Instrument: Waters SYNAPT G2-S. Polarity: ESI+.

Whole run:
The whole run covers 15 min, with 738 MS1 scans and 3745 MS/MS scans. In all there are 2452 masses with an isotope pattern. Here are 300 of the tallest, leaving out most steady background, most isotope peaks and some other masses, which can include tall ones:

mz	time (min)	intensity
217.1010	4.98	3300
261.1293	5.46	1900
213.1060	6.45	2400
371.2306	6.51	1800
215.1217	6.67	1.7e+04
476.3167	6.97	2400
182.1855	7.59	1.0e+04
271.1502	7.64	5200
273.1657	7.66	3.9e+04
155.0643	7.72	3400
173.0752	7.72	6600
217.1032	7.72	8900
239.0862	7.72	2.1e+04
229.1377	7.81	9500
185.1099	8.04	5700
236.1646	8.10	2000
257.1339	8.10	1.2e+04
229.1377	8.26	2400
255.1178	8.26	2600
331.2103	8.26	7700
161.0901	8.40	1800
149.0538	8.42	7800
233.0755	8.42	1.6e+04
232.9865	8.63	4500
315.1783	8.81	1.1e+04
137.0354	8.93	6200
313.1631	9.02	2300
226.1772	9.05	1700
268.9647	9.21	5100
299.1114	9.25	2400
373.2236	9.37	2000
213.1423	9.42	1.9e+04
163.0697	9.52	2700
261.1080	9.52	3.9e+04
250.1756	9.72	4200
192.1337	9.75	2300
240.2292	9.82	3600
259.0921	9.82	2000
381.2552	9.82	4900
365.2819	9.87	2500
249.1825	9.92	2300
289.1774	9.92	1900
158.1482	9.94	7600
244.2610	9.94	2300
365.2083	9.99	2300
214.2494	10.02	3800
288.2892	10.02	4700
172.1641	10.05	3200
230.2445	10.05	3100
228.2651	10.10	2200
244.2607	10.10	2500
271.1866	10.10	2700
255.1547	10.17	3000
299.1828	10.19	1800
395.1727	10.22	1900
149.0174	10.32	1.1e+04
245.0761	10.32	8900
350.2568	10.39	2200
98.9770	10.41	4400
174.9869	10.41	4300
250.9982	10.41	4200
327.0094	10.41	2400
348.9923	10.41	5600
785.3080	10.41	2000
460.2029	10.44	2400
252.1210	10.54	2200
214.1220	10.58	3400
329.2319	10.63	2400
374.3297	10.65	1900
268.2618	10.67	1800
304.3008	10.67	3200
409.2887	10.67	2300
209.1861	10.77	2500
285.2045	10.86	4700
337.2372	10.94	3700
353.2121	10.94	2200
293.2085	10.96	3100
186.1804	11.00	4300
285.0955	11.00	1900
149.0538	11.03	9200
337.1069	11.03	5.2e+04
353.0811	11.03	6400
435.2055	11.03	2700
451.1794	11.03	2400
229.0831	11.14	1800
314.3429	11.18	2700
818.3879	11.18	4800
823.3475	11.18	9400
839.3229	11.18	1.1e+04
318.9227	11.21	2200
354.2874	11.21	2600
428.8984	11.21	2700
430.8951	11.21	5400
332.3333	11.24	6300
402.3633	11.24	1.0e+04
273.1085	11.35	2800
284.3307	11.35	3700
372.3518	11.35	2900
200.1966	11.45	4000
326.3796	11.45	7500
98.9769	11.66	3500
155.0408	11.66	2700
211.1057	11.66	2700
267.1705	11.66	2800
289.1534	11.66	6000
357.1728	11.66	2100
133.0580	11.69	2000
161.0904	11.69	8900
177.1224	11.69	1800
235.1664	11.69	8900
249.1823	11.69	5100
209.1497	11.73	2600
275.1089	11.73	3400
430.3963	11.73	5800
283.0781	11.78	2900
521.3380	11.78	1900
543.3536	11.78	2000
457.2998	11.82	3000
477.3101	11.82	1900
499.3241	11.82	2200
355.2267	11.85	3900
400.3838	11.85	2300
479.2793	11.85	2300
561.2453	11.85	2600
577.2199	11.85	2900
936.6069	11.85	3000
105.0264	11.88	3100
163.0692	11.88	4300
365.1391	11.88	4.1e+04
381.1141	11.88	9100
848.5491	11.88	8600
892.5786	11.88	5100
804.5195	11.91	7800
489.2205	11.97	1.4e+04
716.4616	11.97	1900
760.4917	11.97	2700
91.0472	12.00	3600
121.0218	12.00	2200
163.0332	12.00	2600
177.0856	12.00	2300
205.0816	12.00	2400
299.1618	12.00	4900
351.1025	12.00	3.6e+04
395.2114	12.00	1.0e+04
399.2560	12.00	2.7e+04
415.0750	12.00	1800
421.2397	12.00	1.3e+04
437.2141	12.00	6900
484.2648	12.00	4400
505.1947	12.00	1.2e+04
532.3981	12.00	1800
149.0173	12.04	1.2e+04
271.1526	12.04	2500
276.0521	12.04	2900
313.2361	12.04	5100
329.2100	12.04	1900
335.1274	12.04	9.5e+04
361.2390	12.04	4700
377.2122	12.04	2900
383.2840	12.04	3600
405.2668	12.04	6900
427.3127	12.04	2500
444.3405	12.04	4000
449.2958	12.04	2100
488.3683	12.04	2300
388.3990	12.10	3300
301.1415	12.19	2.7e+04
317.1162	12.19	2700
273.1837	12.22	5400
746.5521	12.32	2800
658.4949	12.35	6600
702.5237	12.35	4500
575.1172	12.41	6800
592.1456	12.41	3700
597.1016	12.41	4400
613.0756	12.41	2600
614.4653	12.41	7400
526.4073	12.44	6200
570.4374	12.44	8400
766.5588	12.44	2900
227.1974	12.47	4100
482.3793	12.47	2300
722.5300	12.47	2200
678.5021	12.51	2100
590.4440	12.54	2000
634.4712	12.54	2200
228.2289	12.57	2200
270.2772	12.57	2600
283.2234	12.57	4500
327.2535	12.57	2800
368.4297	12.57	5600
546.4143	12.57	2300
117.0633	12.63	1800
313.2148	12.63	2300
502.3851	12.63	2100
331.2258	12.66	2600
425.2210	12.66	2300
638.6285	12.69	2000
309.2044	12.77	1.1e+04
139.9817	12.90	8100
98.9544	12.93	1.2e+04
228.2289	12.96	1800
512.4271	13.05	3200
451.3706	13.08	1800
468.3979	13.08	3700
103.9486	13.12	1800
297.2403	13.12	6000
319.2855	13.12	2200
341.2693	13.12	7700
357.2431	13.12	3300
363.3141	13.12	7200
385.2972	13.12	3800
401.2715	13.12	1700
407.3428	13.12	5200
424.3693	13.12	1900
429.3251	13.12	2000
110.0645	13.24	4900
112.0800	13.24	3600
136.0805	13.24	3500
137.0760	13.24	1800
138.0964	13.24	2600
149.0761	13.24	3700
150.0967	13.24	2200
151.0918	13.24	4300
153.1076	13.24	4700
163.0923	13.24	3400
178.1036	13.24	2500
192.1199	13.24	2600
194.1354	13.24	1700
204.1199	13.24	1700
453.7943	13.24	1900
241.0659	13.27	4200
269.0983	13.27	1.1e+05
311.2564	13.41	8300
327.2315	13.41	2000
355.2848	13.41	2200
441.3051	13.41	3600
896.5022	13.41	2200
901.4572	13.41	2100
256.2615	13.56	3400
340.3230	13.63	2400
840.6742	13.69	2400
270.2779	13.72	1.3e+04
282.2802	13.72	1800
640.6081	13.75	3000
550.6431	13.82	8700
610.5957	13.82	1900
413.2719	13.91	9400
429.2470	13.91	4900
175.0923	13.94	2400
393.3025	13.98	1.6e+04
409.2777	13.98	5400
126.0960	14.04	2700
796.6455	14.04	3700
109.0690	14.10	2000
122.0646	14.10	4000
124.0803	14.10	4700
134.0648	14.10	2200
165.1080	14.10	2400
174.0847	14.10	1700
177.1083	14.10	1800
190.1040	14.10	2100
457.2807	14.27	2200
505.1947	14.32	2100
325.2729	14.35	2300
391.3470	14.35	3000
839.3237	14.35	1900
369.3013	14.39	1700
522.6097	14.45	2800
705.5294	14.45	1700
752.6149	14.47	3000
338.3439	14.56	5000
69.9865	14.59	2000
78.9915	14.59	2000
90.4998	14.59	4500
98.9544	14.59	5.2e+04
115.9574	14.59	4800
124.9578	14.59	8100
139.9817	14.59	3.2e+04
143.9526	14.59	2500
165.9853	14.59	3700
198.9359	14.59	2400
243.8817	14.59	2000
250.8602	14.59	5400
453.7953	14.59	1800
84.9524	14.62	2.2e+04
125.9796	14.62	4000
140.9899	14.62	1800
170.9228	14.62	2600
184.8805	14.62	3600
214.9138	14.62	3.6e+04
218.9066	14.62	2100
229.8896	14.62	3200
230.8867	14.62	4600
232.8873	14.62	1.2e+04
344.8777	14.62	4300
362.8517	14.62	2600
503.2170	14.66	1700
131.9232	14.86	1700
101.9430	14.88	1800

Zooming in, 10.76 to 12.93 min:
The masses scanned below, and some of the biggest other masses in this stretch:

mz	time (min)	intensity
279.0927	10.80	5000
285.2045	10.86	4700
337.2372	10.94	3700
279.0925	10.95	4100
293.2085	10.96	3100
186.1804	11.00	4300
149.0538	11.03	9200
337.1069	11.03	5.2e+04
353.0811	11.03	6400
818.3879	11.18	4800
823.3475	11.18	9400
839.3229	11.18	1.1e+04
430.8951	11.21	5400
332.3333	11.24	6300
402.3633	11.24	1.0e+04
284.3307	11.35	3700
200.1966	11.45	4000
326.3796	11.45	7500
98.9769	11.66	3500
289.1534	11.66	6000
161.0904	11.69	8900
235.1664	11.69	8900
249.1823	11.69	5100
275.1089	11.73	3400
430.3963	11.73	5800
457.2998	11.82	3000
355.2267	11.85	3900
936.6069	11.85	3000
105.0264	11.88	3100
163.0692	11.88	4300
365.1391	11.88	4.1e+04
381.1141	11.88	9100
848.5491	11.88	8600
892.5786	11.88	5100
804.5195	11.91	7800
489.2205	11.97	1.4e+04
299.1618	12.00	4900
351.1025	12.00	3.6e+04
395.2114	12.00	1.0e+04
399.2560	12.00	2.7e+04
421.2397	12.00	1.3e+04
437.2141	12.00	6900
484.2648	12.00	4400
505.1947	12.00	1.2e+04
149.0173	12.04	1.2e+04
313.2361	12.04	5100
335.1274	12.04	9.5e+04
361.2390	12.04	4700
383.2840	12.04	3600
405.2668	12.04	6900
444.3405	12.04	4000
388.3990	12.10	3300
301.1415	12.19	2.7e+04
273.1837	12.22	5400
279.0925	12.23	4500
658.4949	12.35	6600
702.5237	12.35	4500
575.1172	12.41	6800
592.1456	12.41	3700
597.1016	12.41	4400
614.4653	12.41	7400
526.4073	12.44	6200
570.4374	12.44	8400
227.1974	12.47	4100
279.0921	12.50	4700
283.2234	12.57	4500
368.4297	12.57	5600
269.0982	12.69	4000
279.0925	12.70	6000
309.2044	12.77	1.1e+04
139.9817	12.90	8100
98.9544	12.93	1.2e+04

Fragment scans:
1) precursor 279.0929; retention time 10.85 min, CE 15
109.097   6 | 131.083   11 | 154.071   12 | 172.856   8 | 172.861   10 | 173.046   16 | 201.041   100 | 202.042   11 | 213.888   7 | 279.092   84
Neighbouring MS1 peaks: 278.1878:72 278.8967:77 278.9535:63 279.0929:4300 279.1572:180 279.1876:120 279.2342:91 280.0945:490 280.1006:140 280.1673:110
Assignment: Composition C18H16OP+; not identified further. Much of the strong signal is not assigned to this ion.

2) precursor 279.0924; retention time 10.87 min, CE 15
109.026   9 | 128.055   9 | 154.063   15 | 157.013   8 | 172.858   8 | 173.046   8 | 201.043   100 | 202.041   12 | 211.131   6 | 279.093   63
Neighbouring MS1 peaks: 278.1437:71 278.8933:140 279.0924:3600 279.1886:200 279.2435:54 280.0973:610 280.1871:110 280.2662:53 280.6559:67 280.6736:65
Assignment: Best ion formula, uncertain: C18H16OP+. Much of the strong signal is not assigned to this ion.

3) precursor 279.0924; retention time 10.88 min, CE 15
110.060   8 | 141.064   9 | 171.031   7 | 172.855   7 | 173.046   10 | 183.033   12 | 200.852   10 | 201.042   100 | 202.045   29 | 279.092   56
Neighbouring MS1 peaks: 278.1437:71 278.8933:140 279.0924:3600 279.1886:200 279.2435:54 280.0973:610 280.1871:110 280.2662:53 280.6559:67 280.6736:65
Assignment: Tentatively Triphenylphosphine oxide, O=P(c1ccccc1)(c1ccccc1)c1ccccc1 (C18H15OP, [M+H]+). Much of the strong signal is not assigned to this ion.

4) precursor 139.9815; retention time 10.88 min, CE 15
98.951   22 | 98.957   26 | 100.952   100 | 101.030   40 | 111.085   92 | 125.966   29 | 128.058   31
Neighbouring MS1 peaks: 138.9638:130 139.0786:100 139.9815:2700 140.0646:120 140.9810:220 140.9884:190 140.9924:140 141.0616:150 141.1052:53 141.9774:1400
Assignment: Reads as inorganic or metal-containing ion. A better scan would help confirm this.

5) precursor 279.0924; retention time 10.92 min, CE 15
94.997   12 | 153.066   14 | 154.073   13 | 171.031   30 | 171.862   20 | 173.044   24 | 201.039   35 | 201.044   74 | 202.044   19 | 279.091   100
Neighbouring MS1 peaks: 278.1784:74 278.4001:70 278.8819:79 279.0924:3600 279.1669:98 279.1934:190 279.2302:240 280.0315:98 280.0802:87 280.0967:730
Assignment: Tentatively Triphenylphosphine oxide, O=P(c1ccccc1)(c1ccccc1)c1ccccc1 (C18H15OP, [M+H]+).

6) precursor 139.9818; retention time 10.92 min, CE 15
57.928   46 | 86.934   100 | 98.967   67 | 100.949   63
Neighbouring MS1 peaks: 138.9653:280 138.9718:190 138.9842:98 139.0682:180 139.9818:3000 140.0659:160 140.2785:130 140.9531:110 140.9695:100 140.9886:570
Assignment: Reads as inorganic or metal-containing ion. A better scan would help confirm this.

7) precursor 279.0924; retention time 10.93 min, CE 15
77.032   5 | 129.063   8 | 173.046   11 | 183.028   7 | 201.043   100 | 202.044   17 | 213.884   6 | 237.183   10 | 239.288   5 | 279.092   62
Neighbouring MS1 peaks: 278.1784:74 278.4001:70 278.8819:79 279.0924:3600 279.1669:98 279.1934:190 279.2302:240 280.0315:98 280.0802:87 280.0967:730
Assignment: Composition C18H16OP+; not identified further. A better scan would help confirm this. Much of the strong signal is not assigned to this ion.

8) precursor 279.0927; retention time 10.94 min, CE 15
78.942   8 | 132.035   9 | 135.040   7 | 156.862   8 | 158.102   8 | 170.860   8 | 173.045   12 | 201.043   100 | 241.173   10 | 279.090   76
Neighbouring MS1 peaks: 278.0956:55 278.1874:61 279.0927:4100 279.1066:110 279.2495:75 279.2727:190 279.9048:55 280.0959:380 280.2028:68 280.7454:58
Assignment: Best ion formula, uncertain: C18H16OP+. Much of the strong signal is not assigned to this ion.

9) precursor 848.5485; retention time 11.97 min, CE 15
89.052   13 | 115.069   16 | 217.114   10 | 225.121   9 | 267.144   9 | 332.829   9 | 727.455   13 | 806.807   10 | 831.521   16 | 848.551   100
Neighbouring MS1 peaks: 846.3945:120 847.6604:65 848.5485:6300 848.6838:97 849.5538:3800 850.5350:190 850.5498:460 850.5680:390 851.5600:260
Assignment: Losses from the precursor: NH3 to 831.521.

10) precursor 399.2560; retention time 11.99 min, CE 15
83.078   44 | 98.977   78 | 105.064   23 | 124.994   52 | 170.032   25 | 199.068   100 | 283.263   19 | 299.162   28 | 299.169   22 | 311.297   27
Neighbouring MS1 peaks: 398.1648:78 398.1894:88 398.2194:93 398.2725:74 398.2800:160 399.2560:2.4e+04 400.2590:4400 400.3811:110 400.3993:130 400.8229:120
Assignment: Unassigned.

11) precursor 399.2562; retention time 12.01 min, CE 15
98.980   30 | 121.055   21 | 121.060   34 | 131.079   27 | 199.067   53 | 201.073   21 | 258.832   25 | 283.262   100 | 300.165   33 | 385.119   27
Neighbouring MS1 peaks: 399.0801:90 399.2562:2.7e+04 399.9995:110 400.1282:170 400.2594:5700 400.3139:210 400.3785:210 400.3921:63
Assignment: Not annotated.

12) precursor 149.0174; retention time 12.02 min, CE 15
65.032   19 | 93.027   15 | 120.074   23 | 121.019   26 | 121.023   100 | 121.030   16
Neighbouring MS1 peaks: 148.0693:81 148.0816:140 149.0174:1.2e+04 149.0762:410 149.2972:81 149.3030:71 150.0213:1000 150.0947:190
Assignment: Losses from the precursor: CO to 121.023. Formula candidates: C3H5N2O5+ 0.14.

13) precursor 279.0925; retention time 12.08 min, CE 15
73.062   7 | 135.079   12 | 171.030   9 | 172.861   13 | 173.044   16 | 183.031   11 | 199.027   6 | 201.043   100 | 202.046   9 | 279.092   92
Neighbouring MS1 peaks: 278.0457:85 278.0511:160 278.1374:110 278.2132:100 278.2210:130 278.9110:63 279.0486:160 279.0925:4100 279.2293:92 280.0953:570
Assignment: Tentatively Triphenylphosphine oxide, O=P(c1ccccc1)(c1ccccc1)c1ccccc1 (C18H15OP, [M+H]+). Class: Benzene and substituted derivatives.
Possible structures for C18H15OP [M+H]+ (probability):
Triphenylphosphine oxide, O=P(c1ccccc1)(c1ccccc1)c1ccccc1: 0.62
not listed: 0.38
Fragment ions:
201.043 = C12H10OP+ loss of C6H6
279.092 = precursor

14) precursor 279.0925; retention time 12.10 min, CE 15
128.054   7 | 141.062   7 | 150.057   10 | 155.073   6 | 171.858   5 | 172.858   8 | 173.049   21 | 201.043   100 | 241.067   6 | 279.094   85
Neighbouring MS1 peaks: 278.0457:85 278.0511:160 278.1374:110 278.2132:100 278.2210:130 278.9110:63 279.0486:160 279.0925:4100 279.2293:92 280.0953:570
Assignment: Composition C18H16OP+; not identified further.

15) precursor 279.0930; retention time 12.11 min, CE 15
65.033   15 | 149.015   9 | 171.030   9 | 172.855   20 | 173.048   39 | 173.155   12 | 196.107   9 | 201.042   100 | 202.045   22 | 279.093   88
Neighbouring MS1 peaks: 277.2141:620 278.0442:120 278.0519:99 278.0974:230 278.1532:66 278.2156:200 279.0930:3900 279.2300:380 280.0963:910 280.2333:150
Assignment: Composition C18H16OP+; not identified further. Much of the strong signal is not assigned to this ion.

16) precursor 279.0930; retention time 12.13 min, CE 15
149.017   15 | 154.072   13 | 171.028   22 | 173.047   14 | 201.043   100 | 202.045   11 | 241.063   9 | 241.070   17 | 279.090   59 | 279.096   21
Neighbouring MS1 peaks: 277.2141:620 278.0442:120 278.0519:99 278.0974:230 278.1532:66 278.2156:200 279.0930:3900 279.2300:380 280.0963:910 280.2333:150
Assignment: Composition C18H16OP+; not identified further. Much of the strong signal is not assigned to this ion.

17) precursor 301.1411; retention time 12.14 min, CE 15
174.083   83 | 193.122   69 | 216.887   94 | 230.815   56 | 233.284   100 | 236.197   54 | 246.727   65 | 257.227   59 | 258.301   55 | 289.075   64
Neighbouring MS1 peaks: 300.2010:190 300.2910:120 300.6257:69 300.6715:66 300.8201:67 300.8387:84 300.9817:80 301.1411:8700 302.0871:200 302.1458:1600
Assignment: Not annotated.

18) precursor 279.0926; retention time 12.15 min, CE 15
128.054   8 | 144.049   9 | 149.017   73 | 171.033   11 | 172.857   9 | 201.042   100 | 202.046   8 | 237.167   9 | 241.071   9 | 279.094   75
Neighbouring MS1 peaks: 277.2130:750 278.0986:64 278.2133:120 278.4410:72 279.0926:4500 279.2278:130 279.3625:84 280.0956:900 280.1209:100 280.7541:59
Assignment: Composition C18H16OP+; not identified further. Much of the strong signal is not assigned to this ion.

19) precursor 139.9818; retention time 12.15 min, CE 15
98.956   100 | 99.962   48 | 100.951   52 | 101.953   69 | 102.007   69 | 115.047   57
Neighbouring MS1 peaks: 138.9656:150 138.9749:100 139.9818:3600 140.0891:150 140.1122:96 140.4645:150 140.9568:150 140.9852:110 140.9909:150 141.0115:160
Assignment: Reads as inorganic or metal-containing ion. A better scan would help confirm this.

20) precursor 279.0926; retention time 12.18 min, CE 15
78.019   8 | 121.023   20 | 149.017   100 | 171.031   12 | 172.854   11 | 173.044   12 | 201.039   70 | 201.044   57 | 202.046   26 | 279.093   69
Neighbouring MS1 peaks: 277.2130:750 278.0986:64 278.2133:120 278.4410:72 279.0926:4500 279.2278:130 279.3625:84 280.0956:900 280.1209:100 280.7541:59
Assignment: Composition C18H16OP+; not identified further. A better scan would help confirm this. Much of the strong signal is not assigned to this ion.

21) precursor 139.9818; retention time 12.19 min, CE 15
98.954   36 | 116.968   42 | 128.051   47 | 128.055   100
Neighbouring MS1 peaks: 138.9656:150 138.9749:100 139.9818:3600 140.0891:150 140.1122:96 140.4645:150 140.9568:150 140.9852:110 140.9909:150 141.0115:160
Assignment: Reads as inorganic or metal-containing ion. A better scan would help confirm this.

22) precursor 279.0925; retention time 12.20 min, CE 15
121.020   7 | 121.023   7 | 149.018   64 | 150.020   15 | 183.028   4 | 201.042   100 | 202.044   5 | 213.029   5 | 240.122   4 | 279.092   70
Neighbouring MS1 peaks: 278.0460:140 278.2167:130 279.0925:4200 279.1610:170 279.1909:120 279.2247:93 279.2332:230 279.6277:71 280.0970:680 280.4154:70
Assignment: Best ion formula, uncertain: C18H16OP+. Much of the strong signal is not assigned to this ion.

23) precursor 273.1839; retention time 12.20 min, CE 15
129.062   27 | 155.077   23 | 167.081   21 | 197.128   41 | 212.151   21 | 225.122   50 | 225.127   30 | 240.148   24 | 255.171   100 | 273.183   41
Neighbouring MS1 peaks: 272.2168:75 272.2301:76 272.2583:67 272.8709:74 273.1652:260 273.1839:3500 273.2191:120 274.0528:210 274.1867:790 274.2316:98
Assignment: Tentatively Galaxolidone, CC1COC(=O)c2cc3c(cc21)C(C)(C)C(C)C3(C)C (C18H24O2, [M+H]+). Much of the strong signal is not assigned to this ion.

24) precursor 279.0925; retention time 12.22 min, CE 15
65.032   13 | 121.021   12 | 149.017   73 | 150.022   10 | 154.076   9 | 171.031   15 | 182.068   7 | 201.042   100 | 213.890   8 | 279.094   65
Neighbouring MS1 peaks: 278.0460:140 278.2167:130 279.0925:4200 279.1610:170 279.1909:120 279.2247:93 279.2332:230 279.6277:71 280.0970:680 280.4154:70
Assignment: Best ion formula, uncertain: C18H16OP+. Much of the strong signal is not assigned to this ion.

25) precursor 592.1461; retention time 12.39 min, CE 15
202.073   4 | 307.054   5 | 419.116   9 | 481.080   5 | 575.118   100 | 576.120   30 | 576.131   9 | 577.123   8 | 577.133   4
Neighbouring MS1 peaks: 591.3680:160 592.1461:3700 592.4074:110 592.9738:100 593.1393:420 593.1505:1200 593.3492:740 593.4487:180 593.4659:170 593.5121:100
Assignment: Losses from the precursor: NH3 to 575.118. Formula candidates: C18H30N3O19+ 0.25; C36H22N3O6+ 0.08.

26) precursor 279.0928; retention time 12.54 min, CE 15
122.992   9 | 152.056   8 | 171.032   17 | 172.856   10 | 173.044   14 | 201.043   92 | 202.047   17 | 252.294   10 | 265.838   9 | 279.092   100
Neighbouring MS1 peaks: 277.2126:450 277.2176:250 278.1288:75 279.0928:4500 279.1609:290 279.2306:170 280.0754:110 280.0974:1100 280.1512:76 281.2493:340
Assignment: Best ion formula, uncertain: C18H16OP+. Much of the strong signal is not assigned to this ion.

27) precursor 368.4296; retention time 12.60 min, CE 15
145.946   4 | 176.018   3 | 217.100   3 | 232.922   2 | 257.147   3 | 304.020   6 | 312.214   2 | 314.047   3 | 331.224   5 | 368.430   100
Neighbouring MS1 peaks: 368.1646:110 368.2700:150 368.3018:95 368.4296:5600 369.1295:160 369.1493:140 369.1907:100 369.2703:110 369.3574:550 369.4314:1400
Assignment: Not annotated.

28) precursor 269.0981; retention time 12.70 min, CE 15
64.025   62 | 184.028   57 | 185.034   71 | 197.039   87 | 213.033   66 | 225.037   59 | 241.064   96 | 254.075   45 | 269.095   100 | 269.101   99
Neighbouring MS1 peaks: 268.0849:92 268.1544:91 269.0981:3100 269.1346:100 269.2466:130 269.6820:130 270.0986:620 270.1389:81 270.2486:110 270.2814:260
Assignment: Best ion formula, uncertain: C17H17OS+. Much of the strong signal is not assigned to this ion.

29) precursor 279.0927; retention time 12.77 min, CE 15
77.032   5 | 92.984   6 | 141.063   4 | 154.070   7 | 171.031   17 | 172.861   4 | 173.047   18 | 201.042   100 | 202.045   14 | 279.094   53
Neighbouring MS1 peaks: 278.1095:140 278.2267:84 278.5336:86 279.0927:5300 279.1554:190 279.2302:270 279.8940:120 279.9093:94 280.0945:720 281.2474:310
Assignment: Likely Triphenylphosphine oxide, O=P(c1ccccc1)(c1ccccc1)c1ccccc1 (C18H15OP, [M+H]+). Much of the strong signal is not assigned to this ion.

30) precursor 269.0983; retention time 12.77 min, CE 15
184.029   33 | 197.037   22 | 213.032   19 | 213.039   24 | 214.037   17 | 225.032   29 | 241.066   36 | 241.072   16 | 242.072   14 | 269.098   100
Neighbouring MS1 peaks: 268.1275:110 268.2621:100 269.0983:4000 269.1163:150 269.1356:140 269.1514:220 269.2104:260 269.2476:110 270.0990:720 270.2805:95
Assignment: Tentatively 2,4-Diethyl-thioxanthen-9-one, CCc1cc(CC)c2sc3ccccc3c(=O)c2c1 (C17H16OS, [M+H]+). Much of the strong signal is not assigned to this ion.

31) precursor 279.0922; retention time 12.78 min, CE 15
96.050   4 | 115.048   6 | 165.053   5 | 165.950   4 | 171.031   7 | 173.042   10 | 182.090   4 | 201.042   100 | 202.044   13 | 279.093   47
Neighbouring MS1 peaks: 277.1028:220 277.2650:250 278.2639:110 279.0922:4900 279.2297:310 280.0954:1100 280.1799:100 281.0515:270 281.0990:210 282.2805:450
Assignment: Likely Triphenylphosphine oxide, O=P(c1ccccc1)(c1ccccc1)c1ccccc1 (C18H15OP, [M+H]+). Much of the strong signal is not assigned to this ion.

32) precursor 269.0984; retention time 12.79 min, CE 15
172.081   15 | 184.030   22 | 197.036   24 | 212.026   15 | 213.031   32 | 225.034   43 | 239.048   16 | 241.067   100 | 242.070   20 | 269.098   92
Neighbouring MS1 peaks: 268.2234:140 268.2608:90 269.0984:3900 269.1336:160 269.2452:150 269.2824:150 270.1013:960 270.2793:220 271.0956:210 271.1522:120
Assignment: Tentatively 2,4-Diethyl-thioxanthen-9-one, CCc1cc(CC)c2sc3ccccc3c(=O)c2c1 (C17H16OS, [M+H]+).

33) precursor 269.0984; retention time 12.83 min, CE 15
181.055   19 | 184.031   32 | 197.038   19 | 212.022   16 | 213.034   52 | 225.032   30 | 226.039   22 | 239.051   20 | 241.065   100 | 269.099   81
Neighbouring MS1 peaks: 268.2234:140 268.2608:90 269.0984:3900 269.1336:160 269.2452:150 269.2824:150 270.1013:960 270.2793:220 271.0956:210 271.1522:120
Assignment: Tentatively 2,4-Diethyl-thioxanthen-9-one, CCc1cc(CC)c2sc3ccccc3c(=O)c2c1 (C17H16OS, [M+H]+).

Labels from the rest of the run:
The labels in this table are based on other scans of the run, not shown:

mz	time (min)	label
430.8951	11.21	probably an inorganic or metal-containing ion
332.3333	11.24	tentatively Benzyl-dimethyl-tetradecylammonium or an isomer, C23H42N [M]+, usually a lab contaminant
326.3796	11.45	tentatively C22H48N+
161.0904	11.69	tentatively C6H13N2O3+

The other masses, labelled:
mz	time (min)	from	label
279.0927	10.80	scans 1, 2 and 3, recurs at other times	tentatively Triphenylphosphine oxide, C18H15OP [M+H]+ (the spectrum may be mixed), usually a lab contaminant (perhaps background, or a peak's tail)
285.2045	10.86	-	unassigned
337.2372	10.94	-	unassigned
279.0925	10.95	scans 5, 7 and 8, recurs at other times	tentatively Triphenylphosphine oxide, C18H15OP [M+H]+, usually a lab contaminant (perhaps background, or a peak's tail)
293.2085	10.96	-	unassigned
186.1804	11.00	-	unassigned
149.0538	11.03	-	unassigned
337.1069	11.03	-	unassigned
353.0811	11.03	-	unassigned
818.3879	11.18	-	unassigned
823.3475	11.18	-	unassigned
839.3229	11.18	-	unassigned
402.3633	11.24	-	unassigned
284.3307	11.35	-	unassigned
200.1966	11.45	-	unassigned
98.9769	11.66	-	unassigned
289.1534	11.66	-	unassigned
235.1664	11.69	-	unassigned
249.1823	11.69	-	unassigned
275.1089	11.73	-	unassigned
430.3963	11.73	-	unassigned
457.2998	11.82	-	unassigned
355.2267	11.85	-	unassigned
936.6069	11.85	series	likely a PEG-type polymer or detergent, one of a series 44.026 Da apart in neutral mass
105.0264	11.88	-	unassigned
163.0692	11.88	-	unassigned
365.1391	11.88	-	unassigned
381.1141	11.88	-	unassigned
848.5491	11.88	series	likely a PEG-type polymer or detergent, one of a series 44.026 Da apart in neutral mass
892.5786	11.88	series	likely a PEG-type polymer or detergent, one of a series 44.026 Da apart in neutral mass
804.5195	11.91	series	likely a PEG-type polymer or detergent, one of a series 44.026 Da apart in neutral mass
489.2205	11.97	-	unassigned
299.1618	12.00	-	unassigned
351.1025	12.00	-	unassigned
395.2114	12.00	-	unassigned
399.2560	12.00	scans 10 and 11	unassigned
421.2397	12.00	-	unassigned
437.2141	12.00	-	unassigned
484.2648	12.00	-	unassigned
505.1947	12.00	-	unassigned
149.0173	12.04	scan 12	unassigned
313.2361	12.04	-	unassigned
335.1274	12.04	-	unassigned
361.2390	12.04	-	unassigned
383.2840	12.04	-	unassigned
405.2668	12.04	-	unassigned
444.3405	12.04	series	likely a PEG-type polymer or detergent, one of a series 44.026 Da apart in neutral mass
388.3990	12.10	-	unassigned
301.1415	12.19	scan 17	unassigned
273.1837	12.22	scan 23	tentatively Galaxolidone, C18H24O2 [M+H]+ (the spectrum may be mixed), usually a lab contaminant
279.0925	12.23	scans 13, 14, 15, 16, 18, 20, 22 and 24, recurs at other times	tentatively Triphenylphosphine oxide, C18H15OP [M+H]+, usually a lab contaminant (perhaps background, or a peak's tail)
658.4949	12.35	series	likely a PEG-type polymer or detergent, one of a series 44.026 Da apart in neutral mass
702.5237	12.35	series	likely a PEG-type polymer or detergent, one of a series 44.026 Da apart in neutral mass
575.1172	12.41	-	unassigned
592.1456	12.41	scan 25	unassigned
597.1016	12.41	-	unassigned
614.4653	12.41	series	likely a PEG-type polymer or detergent, one of a series 44.026 Da apart in neutral mass
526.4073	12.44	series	likely a PEG-type polymer or detergent, one of a series 44.026 Da apart in neutral mass
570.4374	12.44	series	likely a PEG-type polymer or detergent, one of a series 44.026 Da apart in neutral mass
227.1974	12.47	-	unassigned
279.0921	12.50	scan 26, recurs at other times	tentatively C18H16OP+ (the spectrum may be mixed) (perhaps background, or a peak's tail)
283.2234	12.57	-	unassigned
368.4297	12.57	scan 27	unassigned
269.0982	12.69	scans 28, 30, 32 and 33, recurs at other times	tentatively 2,4-Diethyl-thioxanthen-9-one, C17H16OS [M+H]+ (the spectrum may be mixed), usually a lab contaminant (perhaps background, or a peak's tail)
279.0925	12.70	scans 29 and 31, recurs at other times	likely Triphenylphosphine oxide, C18H15OP [M+H]+ (the spectrum may be mixed), usually a lab contaminant (perhaps background, or a peak's tail)
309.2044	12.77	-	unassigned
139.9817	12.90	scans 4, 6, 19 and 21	probably an inorganic or metal-containing ion
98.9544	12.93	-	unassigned